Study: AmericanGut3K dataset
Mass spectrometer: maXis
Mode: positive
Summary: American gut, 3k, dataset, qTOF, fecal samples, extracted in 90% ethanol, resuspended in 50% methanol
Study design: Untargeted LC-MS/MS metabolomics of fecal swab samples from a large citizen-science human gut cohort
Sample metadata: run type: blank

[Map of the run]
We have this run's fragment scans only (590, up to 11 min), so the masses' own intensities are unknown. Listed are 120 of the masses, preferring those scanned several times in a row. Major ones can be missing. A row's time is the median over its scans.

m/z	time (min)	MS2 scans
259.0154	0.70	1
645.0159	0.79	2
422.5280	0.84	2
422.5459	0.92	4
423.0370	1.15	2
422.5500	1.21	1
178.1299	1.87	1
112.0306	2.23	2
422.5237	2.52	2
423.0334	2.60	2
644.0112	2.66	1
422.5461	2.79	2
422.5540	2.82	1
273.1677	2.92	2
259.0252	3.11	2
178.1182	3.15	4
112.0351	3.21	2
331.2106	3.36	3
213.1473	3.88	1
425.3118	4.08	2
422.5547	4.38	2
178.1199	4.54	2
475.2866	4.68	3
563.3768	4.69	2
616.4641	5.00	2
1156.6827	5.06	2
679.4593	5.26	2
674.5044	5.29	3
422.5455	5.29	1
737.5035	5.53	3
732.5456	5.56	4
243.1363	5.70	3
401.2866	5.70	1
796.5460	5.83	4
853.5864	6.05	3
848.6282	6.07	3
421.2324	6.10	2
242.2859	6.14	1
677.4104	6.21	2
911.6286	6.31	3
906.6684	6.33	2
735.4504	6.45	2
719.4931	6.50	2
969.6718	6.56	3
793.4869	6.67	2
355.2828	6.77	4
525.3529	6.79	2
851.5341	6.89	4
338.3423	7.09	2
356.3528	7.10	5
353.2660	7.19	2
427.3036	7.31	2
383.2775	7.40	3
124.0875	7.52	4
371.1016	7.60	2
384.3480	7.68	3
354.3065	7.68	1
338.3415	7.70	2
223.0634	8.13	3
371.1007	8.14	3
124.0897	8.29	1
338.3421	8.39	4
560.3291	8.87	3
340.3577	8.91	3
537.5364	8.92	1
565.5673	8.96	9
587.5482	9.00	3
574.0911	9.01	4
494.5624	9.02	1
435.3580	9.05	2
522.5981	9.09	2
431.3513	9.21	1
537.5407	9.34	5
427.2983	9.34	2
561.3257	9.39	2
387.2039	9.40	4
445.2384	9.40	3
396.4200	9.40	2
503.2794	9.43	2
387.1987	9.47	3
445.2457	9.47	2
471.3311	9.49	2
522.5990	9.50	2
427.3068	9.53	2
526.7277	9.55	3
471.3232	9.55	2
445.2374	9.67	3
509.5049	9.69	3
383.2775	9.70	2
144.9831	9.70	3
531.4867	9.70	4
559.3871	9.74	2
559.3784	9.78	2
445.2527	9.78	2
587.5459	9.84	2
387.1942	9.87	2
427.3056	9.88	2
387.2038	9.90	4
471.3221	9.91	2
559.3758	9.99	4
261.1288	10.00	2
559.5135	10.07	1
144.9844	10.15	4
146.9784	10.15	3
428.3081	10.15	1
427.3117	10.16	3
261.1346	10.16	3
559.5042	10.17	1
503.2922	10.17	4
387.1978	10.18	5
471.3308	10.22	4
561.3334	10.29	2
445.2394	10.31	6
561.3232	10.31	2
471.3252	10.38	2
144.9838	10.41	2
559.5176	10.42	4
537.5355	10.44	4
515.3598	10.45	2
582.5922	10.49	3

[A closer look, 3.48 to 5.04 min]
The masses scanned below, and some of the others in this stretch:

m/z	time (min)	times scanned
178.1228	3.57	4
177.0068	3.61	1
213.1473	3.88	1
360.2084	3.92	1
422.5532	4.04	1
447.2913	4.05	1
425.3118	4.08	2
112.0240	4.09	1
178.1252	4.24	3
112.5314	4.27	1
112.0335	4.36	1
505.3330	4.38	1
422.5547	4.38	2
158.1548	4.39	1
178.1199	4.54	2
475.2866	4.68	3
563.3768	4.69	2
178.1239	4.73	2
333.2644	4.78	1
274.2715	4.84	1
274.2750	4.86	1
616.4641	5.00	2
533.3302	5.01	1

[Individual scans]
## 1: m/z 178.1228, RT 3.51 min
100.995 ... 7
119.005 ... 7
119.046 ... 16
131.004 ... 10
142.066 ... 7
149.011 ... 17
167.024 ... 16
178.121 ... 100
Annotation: Tentative composition C11H16NO+.

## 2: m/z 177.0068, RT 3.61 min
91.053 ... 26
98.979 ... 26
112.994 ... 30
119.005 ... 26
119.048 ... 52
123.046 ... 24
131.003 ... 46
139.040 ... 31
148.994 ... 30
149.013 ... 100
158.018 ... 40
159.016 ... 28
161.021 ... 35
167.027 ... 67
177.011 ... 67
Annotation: Mass differences fit CO to 149.013.

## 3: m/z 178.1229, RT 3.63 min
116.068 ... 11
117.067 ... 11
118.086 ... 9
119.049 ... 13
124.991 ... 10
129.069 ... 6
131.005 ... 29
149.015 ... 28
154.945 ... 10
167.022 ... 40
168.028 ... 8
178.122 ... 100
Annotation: Composition C11H16NO+; not identified further. This scan alone may not settle the call. Much of the strong signal is not assigned to this ion.

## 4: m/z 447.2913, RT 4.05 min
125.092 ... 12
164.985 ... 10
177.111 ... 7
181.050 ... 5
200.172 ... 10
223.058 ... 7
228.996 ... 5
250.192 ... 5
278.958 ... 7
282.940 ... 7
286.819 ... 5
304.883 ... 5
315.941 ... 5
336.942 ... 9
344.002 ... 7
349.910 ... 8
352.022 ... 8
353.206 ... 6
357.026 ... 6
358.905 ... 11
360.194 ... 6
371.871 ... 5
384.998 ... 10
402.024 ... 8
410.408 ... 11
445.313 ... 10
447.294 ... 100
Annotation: Tentative composition C21H44NaO8+. Another ion of the same compound would help confirm this.

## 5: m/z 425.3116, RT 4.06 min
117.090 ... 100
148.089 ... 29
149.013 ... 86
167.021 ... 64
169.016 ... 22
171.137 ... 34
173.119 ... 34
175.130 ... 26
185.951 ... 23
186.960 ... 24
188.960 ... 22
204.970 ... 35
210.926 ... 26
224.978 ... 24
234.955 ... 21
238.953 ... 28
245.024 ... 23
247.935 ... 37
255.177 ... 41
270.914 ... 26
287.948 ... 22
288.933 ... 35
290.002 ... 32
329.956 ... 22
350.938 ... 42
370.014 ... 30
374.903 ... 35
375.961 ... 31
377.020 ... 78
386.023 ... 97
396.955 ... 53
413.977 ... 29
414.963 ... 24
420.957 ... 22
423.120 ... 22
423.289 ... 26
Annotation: [M+H]+ of C21H44O8; a weak lead is PPG (7), CC(O)COC(C)COC(C)COC(C)COC(C)COC(C)COC(C)CO or something close to it. Much of the strong signal is not assigned to this ion.

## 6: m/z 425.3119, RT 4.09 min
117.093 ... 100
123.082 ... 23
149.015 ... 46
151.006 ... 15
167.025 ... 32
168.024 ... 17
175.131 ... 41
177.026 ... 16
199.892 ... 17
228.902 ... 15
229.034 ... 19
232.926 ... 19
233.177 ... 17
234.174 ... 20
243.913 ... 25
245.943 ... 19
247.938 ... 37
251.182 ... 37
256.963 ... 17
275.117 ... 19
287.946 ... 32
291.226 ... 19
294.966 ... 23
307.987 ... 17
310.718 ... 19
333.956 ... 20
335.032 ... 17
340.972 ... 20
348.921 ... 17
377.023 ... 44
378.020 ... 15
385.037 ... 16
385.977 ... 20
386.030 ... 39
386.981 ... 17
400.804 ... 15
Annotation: Tentative composition C21H45O8+. Much of the strong signal is not assigned to this ion.

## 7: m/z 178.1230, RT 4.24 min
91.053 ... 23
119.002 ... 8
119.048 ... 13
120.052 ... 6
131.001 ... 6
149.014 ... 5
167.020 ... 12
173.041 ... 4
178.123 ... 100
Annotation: Composition C11H16NO+; not identified further.

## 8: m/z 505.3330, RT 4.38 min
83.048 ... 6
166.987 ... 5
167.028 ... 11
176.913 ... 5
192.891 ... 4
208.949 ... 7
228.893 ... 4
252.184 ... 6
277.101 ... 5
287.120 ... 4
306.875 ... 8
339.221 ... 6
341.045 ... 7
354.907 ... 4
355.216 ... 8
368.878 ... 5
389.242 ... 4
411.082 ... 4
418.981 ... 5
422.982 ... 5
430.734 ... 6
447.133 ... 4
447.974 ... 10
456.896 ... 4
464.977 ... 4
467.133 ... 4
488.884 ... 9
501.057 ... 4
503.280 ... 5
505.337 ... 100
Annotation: Tentative composition C24H50NaO9+. Another ion of the same compound would help confirm this.

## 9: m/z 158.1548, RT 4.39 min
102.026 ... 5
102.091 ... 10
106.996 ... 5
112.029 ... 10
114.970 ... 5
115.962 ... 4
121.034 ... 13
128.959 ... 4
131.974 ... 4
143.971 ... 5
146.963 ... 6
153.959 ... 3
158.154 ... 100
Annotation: Tentative composition C9H20NO+. This scan alone may not settle the call.

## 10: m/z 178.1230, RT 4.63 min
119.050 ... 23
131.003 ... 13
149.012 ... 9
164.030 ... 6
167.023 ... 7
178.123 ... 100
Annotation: Composition C11H16NO+; not identified further.

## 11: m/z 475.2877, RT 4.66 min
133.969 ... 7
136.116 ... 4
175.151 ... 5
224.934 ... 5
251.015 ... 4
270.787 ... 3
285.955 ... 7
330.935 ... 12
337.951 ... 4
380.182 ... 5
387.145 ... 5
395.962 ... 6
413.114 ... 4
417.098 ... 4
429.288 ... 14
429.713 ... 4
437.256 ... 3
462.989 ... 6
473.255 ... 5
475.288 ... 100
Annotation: Tentative composition C28H43O4S+. This scan alone may not settle the call.

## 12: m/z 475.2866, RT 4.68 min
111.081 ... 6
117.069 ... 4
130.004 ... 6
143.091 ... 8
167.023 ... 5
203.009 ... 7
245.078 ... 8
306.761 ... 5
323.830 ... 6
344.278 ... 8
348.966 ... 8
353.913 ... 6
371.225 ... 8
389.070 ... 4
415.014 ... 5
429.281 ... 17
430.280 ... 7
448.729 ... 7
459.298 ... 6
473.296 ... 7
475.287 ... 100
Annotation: Tentative composition C28H43O4S+. This scan alone may not settle the call.

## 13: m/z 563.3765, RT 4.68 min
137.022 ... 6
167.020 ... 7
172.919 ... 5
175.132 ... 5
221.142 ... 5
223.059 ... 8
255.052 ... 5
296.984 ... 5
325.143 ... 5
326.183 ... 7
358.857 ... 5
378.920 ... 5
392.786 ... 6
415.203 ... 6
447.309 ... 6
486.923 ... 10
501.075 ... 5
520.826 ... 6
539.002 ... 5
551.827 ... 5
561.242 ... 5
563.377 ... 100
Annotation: Composition C27H56NaO10+; not identified further. Another ion of the same compound would help confirm this.

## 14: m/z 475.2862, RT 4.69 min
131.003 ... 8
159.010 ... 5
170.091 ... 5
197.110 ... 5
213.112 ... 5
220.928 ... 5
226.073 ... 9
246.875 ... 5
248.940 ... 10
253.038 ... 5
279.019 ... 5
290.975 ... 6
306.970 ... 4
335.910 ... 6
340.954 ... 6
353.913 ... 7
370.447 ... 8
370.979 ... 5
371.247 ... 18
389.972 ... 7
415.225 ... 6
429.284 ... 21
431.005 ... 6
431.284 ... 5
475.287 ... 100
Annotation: Tentative composition C28H43O4S+. This scan alone may not settle the call.

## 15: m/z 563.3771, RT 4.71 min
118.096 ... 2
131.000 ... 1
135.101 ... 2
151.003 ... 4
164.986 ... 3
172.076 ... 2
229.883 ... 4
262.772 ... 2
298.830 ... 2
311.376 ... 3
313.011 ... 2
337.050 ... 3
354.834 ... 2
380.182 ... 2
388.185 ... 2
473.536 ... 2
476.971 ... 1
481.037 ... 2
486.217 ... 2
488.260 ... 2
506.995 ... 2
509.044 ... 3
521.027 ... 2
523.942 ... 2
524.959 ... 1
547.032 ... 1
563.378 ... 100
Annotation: Composition C27H56NaO10+; not identified further. Another ion of the same compound would help confirm this.

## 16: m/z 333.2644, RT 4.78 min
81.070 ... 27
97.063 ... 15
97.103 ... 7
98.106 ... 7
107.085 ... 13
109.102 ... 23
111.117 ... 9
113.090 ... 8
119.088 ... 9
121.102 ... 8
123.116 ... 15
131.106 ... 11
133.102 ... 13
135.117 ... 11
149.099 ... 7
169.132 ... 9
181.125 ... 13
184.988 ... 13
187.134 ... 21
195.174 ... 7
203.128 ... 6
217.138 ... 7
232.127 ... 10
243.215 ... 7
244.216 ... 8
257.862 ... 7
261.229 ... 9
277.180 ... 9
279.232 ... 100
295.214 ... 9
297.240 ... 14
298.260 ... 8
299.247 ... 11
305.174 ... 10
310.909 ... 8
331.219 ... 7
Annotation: C18H37O5+; most likely C18H36O5 as [M+H]+. No structure assigned. This scan alone may not settle the call.
Candidates for C18H36O5 [M+H]+, with the chance of each:
Isophloionolic acid, O=C(O)CCCCCCCC(O)C(O)CCCCCCCCO 0.13
9,10,13-trihydroxystearic acid, CCCCCC(O)CCC(O)C(O)CCCCCCCC(=O)O 0.05
9,10,12-trihydroxyoctadecanoic acid, CCCCCCC(O)CC(O)C(O)CCCCCCCC(=O)O 0.04
something else 0.78
Assigned peaks:
297.240 = C18H33O3+
279.232 = C18H31O2+
203.128 = C10H19O4+
135.117 = C10H15+
131.106 = C7H15O2+
123.116 = C9H15+
111.117 = C8H15+
107.085 = C8H11+
81.070 = C6H9+

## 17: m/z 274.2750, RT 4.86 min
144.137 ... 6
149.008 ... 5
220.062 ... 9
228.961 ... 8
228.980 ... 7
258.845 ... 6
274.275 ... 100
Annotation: Tentative composition C16H36NO2+.

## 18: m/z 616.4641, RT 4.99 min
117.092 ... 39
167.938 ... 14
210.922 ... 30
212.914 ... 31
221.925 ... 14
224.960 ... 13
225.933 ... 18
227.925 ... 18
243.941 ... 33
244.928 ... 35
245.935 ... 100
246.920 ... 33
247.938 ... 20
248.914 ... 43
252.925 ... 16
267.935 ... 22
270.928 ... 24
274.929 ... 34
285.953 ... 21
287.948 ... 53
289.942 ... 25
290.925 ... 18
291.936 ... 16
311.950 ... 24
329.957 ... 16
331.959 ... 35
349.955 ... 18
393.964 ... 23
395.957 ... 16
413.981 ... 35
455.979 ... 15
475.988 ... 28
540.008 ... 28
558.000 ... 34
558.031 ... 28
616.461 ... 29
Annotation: Tentative composition C30H66NO11+. This scan alone may not settle the call. Much of the strong signal is not assigned to this ion.

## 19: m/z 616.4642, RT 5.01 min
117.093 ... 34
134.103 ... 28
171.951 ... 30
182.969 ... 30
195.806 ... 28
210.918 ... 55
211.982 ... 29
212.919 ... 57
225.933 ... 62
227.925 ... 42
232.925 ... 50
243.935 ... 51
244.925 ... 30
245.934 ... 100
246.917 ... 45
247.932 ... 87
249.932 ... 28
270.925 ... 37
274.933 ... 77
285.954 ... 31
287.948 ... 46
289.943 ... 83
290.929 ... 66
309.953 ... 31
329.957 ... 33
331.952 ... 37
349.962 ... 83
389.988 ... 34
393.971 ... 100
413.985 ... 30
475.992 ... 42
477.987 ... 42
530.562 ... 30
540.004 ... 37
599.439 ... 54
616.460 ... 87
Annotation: Tentative composition C30H66NO11+. This scan alone may not settle the call. Much of the strong signal is not assigned to this ion.

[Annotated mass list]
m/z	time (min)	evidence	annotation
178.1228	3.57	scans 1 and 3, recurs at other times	tentatively C11H16NO+ (perhaps background, or a peak's tail)
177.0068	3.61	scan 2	not assigned
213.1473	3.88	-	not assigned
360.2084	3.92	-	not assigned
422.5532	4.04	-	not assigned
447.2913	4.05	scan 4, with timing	probably [M+Na]+ of the molecule that gives 425.3118 (tentatively PPG (7) or an isomer), usually a lab contaminant
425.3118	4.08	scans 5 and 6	tentatively PPG (7) or an isomer, C21H44O8 [M+H]+ (the spectrum may be mixed), usually a lab contaminant
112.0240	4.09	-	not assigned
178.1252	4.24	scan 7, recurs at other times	probably C11H16NO+ (perhaps background, or a peak's tail)
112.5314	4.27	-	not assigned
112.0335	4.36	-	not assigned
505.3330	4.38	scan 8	tentatively C24H50NaO9+
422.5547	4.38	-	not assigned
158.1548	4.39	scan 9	tentatively C9H20NO+
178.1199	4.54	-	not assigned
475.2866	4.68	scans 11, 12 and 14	tentatively C28H43O4S+
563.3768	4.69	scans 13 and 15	probably C27H56NaO10+
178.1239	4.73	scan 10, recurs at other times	probably C11H16NO+ (perhaps background, or a peak's tail)
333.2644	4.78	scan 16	probably C18H36O5 [M+H]+
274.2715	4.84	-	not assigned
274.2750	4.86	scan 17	tentatively C16H36NO2+
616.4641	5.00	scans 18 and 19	tentatively C30H66NO11+ (the spectrum may be mixed)
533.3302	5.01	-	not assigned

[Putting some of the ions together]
- At 4.08 min, 2 masses probably come from one molecule, tentatively PPG (7) or an isomer (C21H44O8), usually a lab contaminant: 425.3118 [M+H]+ and 447.2913 [M+Na]+.